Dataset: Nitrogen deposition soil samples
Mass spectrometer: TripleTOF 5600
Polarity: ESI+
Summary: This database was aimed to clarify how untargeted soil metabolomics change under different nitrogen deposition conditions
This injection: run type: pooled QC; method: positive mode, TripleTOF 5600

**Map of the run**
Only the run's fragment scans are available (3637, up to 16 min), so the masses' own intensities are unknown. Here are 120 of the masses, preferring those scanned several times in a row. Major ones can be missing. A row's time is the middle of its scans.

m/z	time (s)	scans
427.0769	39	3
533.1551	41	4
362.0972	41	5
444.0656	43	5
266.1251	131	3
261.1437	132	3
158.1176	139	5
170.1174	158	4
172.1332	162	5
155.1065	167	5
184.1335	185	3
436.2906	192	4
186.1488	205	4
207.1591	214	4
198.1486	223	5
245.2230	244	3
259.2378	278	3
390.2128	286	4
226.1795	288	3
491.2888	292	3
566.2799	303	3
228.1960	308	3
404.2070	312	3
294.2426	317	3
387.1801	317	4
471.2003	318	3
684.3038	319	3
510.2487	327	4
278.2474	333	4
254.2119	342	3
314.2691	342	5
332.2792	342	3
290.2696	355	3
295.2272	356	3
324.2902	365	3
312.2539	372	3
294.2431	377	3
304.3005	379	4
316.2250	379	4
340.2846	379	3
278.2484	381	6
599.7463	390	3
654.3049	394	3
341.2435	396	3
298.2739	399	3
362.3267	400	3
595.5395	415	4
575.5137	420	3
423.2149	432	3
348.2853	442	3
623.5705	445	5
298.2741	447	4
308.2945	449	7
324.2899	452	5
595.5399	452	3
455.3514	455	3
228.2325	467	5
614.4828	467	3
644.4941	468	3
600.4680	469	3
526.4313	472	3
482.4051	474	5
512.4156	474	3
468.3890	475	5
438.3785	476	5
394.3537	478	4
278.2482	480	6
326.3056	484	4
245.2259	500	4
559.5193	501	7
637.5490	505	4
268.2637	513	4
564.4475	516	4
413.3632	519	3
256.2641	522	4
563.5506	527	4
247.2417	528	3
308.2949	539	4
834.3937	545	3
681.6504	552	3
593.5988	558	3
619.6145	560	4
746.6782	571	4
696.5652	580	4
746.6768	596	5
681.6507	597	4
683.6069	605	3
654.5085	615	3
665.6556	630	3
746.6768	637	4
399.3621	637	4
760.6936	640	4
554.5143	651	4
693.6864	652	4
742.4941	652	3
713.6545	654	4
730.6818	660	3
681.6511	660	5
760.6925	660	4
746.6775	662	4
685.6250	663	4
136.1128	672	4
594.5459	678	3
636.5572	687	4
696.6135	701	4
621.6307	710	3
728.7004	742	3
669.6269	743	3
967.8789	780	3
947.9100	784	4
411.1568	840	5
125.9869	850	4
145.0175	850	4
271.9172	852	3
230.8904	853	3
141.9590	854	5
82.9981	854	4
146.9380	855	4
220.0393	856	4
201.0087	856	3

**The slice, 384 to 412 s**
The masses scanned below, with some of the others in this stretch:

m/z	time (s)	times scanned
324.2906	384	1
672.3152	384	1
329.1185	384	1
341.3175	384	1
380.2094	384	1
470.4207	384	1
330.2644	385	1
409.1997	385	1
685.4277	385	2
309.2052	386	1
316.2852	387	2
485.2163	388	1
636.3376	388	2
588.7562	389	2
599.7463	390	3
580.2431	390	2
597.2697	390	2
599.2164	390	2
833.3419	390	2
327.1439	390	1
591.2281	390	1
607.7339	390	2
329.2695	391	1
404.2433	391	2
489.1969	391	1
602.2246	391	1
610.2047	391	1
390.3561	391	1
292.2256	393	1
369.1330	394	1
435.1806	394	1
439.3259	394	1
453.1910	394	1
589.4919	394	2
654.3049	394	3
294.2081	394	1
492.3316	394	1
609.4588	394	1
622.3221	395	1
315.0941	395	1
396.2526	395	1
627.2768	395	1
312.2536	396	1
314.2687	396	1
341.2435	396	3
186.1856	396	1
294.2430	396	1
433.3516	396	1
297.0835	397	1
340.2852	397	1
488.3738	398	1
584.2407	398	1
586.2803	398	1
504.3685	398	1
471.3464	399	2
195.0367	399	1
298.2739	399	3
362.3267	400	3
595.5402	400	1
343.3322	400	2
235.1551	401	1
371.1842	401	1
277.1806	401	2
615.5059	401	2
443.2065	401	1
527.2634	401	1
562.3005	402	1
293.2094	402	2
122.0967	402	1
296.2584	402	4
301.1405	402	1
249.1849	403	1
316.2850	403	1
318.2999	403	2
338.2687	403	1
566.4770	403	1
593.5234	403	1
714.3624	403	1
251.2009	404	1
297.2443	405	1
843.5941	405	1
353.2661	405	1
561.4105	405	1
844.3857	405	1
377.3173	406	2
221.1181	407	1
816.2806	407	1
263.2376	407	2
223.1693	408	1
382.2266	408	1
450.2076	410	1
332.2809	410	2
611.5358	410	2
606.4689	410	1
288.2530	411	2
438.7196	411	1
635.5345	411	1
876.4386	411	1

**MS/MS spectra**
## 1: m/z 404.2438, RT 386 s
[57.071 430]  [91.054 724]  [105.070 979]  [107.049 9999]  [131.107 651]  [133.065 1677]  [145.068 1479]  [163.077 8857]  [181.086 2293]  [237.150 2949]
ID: Composition C23H34NO5+; not identified further.
Annotated peaks:
- 57.071 = C4H9+
- 91.054 = C7H7+
- 105.070 = C8H9+
- 107.049 = C7H7O+
- 131.107 = C7H15O2+
- 133.065 = C9H9O+
- 163.077 = C10H11O2+
- 181.086 = C10H13O3+
- 237.150 = C14H21O3+ (loss of C9H13NO2)

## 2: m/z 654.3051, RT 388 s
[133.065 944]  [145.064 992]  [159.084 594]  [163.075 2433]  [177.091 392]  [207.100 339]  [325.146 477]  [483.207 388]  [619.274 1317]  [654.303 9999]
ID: Tentative composition C39H44NO8+. A better scan would help confirm this.
Annotated peaks:
- 133.065 = C9H9O+
- 145.064 = C10H9O+
- 163.075 = C10H11O2+
- 177.091 = C11H13O2+
- 483.207 = C30H29NO5+•
- 619.274 = C39H39O7+ (loss of H2O + NH3)
- 654.303 = C39H44NO8+ precursor

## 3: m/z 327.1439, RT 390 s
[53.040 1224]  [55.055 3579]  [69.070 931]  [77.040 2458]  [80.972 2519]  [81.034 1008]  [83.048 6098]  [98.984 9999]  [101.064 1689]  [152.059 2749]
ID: Fragments with one fitting formula: 81.034 C5H5O+, 77.040 C6H5+, 69.070 C5H9+, 55.055 C4H7+, 53.040 C4H5+. No confident formula. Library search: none.

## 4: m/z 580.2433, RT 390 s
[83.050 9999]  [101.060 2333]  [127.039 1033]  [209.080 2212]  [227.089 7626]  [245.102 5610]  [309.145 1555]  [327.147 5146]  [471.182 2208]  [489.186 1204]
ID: Fragments with one fitting formula: 83.050 C5H7O+. No confident formula. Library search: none.

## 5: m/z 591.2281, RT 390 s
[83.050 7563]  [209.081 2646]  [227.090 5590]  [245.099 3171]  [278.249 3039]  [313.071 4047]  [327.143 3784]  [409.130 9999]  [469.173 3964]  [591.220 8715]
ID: Fragments with one fitting formula: 83.050 C5H7O+. No confident formula. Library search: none.

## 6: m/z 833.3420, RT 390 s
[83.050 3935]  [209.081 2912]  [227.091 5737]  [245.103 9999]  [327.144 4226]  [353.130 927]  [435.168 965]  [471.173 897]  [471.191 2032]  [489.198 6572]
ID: Tentative composition C38H57O20+.
Annotated peaks:
- 83.050 = C5H7O+
- 209.081 = C11H13O4+
- 227.091 = C11H15O5+
- 245.103 = C11H17O6+
- 327.144 = C16H23O7+
- 353.130 = C28H17+
- 471.173 = C18H31O14+
- 489.198 = C22H33O12+

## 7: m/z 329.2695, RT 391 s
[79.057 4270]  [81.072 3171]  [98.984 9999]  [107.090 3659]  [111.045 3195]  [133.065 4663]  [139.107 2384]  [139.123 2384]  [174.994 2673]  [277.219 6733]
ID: Tentative composition C19H37O4+. This spectrum alone may not be enough to confirm it. Much of the strong signal is not assigned to this ion.

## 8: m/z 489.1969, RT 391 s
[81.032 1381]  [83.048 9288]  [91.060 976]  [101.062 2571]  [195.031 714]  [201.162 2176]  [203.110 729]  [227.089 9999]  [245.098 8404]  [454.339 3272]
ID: Tentative composition C22H33O12+.

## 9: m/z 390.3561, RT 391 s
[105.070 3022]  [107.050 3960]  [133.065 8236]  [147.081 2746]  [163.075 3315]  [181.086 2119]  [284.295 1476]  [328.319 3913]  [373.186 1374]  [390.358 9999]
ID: Tentative composition C22H48NO4+.

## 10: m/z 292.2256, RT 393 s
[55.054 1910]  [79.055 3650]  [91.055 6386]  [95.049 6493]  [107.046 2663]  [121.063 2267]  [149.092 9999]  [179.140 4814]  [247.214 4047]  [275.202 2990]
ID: Fragments with one fitting formula: 91.055 C7H7+, 79.055 C6H7+, 55.054 C4H7+. Often a marker: 91.055 (benzyl or tropylium); isomers are possible. No confident formula. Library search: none.

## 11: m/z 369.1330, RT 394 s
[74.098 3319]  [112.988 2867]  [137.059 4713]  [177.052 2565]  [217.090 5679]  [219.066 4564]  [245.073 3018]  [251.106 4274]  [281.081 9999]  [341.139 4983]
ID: Neutral losses: CO to 341.139. Tentative formulas, best first: C13H25N2O8S+ 0.15. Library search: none.

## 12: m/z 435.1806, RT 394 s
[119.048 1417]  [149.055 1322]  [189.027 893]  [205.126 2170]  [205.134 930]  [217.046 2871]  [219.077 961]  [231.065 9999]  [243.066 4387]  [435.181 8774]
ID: Tentative composition C26H27O6+. This ion alone may not settle the call.
Annotated peaks:
- 231.065 = C13H11O4+
- 243.066 = C14H11O4+ (loss of C12H16O2)
- 435.181 = C26H27O6+ precursor

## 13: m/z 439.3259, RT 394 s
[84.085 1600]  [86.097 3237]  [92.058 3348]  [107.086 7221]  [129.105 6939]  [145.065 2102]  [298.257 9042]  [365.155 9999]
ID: Fragments with one fitting formula: 107.086 C8H11+, 86.097 C5H12N+. Often a marker: 86.097 (leucine or isoleucine immonium); isomers are possible. No confident formula. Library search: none.

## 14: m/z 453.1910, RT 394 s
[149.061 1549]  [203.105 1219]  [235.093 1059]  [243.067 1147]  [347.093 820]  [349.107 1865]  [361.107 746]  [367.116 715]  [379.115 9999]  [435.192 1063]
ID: Tentative composition C26H29O7+. A better scan would help confirm this.
Annotated peaks:
- 149.061 = C9H9O2+
- 243.067 = C14H11O4+
- 349.107 = C21H17O5+ (loss of C5H12O2)
- 367.116 = C21H19O6+ (loss of C5H10O)
- 379.115 = C22H19O6+ (loss of C4H10O)

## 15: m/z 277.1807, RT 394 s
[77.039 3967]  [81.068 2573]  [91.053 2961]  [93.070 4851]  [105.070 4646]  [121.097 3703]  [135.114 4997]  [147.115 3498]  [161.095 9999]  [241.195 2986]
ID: Composition C17H25O3+; not identified further.
Annotated peaks:
- 77.039 = C6H5+
- 91.053 = C7H7+ (loss of C10H18O3)
- 93.070 = C7H9+ (loss of C10H16O3)
- 105.070 = C8H9+ (loss of C9H16O3)
- 161.095 = C11H13O+ (loss of C6H12O2)

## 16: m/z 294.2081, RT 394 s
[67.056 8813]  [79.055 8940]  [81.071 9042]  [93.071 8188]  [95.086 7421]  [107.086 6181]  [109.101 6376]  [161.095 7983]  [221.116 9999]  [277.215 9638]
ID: Fragments with one fitting formula: 109.101 C8H13+, 107.086 C8H11+, 95.086 C7H11+, 93.071 C7H9+, 81.071 C6H9+, 79.055 C6H7+. No confident formula. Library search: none.

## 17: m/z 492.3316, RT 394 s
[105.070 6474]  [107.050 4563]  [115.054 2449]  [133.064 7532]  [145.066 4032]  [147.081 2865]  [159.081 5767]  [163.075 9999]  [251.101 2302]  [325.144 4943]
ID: Fragments with one fitting formula: 115.054 C9H7+, 105.070 C8H9+. No confident formula. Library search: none.

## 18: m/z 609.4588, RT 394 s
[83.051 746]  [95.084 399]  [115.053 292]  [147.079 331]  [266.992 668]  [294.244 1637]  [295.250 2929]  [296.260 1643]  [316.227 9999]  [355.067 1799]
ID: Tentative composition C36H62N2NaO4+. This ion alone may not settle the call.
Annotated peaks:
- 294.244 = C18H32NO2+
- 296.260 = C18H34NO2+

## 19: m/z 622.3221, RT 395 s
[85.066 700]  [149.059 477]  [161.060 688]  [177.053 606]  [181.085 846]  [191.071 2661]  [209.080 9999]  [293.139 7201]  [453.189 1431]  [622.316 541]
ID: [M+NH4]+ of C32H44O11; a weak lead is COc1cc(C(O)C(COC(=O)CC(C)C)Oc2c(OC)cc(C=CCOC(=O)CC(C)C)cc2OC)cc(OC)c1O or something close to it.
Annotated peaks:
- 85.066 = C5H9O+
- 149.059 = C9H9O2+
- 161.060 = C10H9O2+
- 181.085 = C10H13O3+
- 191.071 = C11H11O3+
- 209.080 = C11H13O4+
- 293.139 = C16H21O5+
- 622.316 = C32H48NO11+ precursor
Possible structures for C32H44O11 [M+NH4]+ (probability):
- COc1cc(C(O)C(COC(=O)CC(C)C)Oc2c(OC)cc(C=CCOC(=O)CC(C)C)cc2OC)cc(OC)c1O: 0.34
- COc1cc(C(OC(=O)CC(C)C)C(C)Oc2c(OC)cc(C(O)C(C)OC(=O)CC(C)C)cc2OC)cc2c1OCO2 (in silico): 0.03
- none of these: 0.63

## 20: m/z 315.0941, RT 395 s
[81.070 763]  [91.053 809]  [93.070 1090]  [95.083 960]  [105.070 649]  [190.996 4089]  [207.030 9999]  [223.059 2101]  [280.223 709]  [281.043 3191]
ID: Likely siloxane background ion.

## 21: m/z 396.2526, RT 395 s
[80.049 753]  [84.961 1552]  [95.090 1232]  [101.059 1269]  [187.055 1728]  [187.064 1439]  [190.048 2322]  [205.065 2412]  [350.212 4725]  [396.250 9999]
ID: Neutral losses: C2H6O to 350.212. Fragments with one fitting formula: 80.049 C5H6N+. No confident formula. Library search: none.

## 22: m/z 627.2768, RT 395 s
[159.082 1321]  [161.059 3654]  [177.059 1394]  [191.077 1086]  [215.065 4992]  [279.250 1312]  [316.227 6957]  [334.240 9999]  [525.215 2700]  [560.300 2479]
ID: Elutes with scan 19, and the two masses fit one molecule, C32H44O11, as [M+NH4]+ there and [M+Na]+ here. So this ion is probably C32H44NaO11+.

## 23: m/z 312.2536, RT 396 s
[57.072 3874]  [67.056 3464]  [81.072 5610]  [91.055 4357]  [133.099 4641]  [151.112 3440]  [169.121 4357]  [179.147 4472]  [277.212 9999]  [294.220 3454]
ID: Tentative composition C18H34NO3+. Much of the strong signal is not assigned to this ion.

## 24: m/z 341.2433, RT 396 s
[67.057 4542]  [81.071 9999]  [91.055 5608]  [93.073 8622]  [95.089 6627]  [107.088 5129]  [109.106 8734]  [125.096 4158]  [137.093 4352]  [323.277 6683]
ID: Tentative composition C18H33N2O4+.

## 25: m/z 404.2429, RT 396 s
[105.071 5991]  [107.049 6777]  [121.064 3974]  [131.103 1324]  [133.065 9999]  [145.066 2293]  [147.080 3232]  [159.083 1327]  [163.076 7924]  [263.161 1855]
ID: Ion C23H34NO5+, likely [M+H]+ of C23H33NO5; structure open.
Annotated peaks:
- 105.071 = C8H9+
- 107.049 = C7H7O+
- 121.064 = C8H9O+
- 133.065 = C9H9O+
- 145.066 = C10H9O+
- 147.080 = C10H11O+
- 163.076 = C10H11O2+

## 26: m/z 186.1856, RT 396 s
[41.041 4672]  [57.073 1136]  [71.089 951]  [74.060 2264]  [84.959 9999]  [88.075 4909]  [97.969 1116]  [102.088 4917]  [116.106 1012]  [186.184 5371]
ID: Fragments with one fitting formula: 88.075 C4H10NO+, 74.060 C3H8NO+. No confident formula. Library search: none.

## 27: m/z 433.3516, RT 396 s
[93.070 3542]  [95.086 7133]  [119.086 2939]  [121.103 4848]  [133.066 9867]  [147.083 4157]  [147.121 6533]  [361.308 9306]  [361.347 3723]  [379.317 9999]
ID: Tentative composition C24H49O6+.

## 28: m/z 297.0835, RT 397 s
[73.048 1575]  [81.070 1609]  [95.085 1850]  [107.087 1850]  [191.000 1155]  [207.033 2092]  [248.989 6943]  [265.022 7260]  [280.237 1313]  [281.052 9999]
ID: Fragments with one fitting formula: 81.070 C6H9+. No confident formula. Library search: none.

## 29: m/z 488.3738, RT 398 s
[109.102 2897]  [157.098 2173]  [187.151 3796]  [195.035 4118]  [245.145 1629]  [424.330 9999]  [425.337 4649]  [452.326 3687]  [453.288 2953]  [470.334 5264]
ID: Tentative composition C30H50NO4+.

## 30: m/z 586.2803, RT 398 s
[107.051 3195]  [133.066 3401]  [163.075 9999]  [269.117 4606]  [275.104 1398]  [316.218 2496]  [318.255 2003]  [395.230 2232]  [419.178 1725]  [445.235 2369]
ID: Tentative composition C35H40NO7+.
Annotated peaks:
- 107.051 = C7H7O+
- 133.066 = C9H9O+
- 163.075 = C10H11O2+
- 269.117 = C17H17O3+
- 316.218 = C24H28+•
- 395.230 = C21H33NO6+•
- 445.235 = C29H33O4+ (loss of C6H7NO3)

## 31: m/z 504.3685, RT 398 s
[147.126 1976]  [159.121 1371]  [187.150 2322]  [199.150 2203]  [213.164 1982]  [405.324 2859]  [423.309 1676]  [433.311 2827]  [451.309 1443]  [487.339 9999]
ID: Tentative composition C30H50NO5+.
Annotated peaks:
- 199.150 = C15H19+
- 213.164 = C16H21+
- 405.324 = C25H43NO3+•
- 423.309 = C25H43O5+ (loss of C5H7N)
- 433.311 = C30H41O2+
- 487.339 = C30H47O5+ (loss of NH3)

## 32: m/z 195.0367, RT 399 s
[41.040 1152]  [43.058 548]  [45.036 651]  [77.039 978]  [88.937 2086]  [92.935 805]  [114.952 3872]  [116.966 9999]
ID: Likely inorganic or metal-containing ion.

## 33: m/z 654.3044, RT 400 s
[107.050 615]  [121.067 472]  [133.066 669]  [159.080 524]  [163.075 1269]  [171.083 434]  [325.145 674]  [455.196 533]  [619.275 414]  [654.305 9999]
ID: Fragments with one fitting formula: 107.050 C7H7O+. No confident formula. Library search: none.

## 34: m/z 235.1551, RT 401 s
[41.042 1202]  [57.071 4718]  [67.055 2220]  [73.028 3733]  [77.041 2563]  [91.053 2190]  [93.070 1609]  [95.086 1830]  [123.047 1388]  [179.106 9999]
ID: Tentative composition C11H23O5+. This spectrum alone may not be enough to confirm it.

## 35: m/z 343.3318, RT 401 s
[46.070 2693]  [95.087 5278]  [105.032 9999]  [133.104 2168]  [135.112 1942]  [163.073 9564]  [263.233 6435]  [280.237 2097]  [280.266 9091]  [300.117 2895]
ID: Fragments with one fitting formula: 135.112 C5H15N2O2+, 95.087 C7H11+. No confident formula. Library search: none.

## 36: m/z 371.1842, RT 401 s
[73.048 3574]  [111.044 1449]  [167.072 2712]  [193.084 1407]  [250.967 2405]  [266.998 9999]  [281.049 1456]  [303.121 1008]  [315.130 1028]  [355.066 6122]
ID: Neutral losses: C5H8 to 303.121. No confident formula. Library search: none.

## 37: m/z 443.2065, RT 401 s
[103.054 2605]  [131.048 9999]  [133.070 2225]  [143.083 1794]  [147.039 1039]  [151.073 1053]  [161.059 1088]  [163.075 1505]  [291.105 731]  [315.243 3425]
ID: Tentative composition C25H31O7+. This ion alone may not settle the call.

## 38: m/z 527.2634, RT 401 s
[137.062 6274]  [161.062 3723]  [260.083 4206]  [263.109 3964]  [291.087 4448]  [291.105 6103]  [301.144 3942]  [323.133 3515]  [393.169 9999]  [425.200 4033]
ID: Tentative composition C30H39O8+. A better scan would help confirm this.

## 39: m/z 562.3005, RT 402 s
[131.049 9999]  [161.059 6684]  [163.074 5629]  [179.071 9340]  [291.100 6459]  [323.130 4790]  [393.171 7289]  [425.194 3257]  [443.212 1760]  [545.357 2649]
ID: [M+NH4]+ of C30H40O9; a weak lead is COc1cc(C(O)C(COC(=O)CC(C)C)Oc2ccc(C=CCOC(=O)CC(C)C)cc2OC)ccc1O or something close to it.
Annotated peaks:
- 131.049 = C9H7O+
- 161.059 = C10H9O2+
- 163.074 = C10H11O2+
- 179.071 = C10H11O3+
- 291.100 = C19H15O3+
Possible structures for C30H40O9 [M+NH4]+ (probability):
- COc1cc(C(O)C(COC(=O)CC(C)C)Oc2ccc(C=CCOC(=O)CC(C)C)cc2OC)ccc1O: 0.41
- none of these: 0.59

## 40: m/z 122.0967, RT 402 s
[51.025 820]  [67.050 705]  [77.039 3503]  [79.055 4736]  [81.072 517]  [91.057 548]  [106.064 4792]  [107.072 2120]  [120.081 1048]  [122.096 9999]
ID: Tentative composition C8H12N+. This spectrum alone may not be enough to confirm it.
Annotated peaks:
- 77.039 = C6H5+ (loss of C2H7N)
- 79.055 = C6H7+ (loss of C2H5N)
- 107.072 = C7H9N+•
- 122.096 = C8H12N+ precursor
Possible structures for C8H11N [M+H]+ (probability):
- 2,4,6-Trimethylpyridine, Cc1cc(C)nc(C)c1: 0.18
- 2,3,6-trimethylpyridine, Cc1ccc(C)c(C)n1: 0.04
- 2,3,5-Trimethylpyridine, Cc1cnc(C)c(C)c1: 0.03
- none of these: 0.75

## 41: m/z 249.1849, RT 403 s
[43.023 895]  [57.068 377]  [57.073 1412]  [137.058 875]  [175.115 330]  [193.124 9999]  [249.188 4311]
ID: Composition C16H25O2+; not identified further. A better scan would help confirm this. Much of the strong signal is not assigned to this ion.

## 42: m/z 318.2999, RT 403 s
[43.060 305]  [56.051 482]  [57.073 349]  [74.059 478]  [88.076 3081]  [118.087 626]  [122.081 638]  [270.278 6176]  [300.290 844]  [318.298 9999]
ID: Composition C18H40NO3+; not identified further.
Annotated peaks:
- 74.059 = C3H8NO+
- 88.076 = C4H10NO+
- 118.087 = C5H12NO2+
- 122.081 = C4H12NO3+ (loss of C14H28)
- 270.278 = C17H36NO+ (loss of CH4O2)
- 300.290 = C18H38NO2+ (loss of H2O)
- 318.298 = C18H40NO3+ precursor
Possible structures for C18H39NO3 [M+H]+ (probability):
- N,N-bis(2-hydroxyethyl)tetradecan-1-amine oxide, CCCCCCCCCCCCCC[N+]([O-])(CCO)CCO: 0.27
- none of these: 0.73

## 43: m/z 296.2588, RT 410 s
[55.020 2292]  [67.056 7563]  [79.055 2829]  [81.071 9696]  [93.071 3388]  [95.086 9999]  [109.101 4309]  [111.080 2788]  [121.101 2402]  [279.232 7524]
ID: Composition C18H34NO2+; not identified further.
Annotated peaks:
- 79.055 = C6H7+
- 81.071 = C6H9+
- 93.071 = C7H9+
- 95.086 = C7H11+
- 109.101 = C8H13+ (loss of C10H21NO2)
- 111.080 = C7H11O+ (loss of C11H23NO)
- 121.101 = C9H13+ (loss of C9H21NO2)
- 279.232 = C18H31O2+ (loss of NH3)

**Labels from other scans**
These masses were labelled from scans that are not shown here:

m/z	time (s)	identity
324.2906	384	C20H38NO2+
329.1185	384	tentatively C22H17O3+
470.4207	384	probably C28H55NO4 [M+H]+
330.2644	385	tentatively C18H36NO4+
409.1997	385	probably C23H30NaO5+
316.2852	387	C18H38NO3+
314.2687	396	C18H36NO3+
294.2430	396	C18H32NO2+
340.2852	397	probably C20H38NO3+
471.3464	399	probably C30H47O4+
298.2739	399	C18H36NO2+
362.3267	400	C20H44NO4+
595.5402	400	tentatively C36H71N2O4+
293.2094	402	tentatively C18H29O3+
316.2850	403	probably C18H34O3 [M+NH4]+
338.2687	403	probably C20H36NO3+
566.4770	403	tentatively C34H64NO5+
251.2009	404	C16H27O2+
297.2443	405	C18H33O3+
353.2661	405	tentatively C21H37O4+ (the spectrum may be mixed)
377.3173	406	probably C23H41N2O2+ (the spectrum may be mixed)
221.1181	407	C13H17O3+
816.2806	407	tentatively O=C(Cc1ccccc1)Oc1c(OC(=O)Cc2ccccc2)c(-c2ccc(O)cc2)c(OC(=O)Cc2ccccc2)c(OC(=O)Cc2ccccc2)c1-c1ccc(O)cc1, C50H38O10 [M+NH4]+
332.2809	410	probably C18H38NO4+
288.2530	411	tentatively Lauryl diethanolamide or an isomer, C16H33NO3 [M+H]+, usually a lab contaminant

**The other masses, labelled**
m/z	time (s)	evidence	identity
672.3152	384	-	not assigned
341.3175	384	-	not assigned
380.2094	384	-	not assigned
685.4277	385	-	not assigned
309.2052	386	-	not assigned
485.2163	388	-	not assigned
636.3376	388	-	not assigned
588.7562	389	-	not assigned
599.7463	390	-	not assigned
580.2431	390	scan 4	not assigned
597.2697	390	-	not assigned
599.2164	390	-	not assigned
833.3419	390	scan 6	tentatively C38H57O20+
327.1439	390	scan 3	not assigned
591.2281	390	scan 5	not assigned
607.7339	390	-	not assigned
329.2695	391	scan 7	tentatively C19H37O4+ (the spectrum may be mixed)
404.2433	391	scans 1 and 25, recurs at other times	probably C23H33NO5 [M+H]+ (perhaps background, or a peak's tail)
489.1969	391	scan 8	tentatively C22H33O12+
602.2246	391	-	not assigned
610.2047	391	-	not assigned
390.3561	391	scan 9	tentatively C22H48NO4+
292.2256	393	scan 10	not assigned
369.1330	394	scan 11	not assigned
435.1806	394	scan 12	tentatively C26H27O6+
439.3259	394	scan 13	not assigned
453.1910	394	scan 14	tentatively C26H29O7+
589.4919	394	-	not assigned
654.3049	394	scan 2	tentatively C39H44NO8+
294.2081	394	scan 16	not assigned
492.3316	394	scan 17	not assigned
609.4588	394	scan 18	tentatively C36H62N2NaO4+
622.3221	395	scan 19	tentatively COc1cc(C(O)C(COC(=O)CC(C)C)Oc2c(OC)cc(C=CCOC(=O)CC(C)C)cc2OC)cc(OC)c1O or an isomer, C32H44O11 [M+NH4]+
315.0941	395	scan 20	probably a siloxane background ion
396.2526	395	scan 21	not assigned
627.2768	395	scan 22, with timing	probably [M+Na]+ of the molecule that gives 622.3221 (C32H44O11)
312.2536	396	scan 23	tentatively C18H34NO3+ (the spectrum may be mixed)
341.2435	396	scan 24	tentatively C18H33N2O4+
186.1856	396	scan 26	not assigned
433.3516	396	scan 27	tentatively C24H49O6+
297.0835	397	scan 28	not assigned
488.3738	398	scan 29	tentatively C30H50NO4+
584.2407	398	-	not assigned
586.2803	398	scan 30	tentatively C35H40NO7+
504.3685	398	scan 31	tentatively C30H50NO5+
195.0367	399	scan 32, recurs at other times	probably an inorganic or metal-containing ion (perhaps background, or a peak's tail)
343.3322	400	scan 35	not assigned
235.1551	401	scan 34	tentatively C11H23O5+
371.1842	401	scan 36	not assigned
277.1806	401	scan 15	C17H25O3+
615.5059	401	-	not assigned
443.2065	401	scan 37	tentatively C25H31O7+
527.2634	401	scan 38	tentatively C30H39O8+
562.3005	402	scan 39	tentatively COc1cc(C(O)C(COC(=O)CC(C)C)Oc2ccc(C=CCOC(=O)CC(C)C)cc2OC)ccc1O or an isomer, C30H40O9 [M+NH4]+
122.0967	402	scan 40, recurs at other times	tentatively C8H12N+ (perhaps background, or a peak's tail)
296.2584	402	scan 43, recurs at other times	C18H34NO2+ (perhaps background, or a peak's tail)
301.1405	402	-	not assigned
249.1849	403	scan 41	probably C16H25O2+ (the spectrum may be mixed)
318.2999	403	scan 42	C18H40NO3+
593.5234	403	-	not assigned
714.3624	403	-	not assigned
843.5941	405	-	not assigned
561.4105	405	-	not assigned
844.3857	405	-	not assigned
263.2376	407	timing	probably [M+H-2H2O]+ of the molecule that gives 316.2850 (C18H34O3)
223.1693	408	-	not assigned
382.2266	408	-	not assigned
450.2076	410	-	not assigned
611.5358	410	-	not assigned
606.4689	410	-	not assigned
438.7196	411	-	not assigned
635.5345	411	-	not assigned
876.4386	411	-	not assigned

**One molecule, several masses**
- At 395 s, 2 masses probably come from one molecule, tentatively COc1cc(C(O)C(COC(=O)CC(C)C)Oc2c(OC)cc(C=CCOC(=O)CC(C)C)cc2OC)cc(OC)c1O or an isomer (C32H44O11): 622.3221 [M+NH4]+ and 627.2768 [M+Na]+.
- At 403 s, 2 masses probably come from one molecule, C18H34O3: 316.2850 [M+NH4]+ and 263.2376 [M+H-2H2O]+.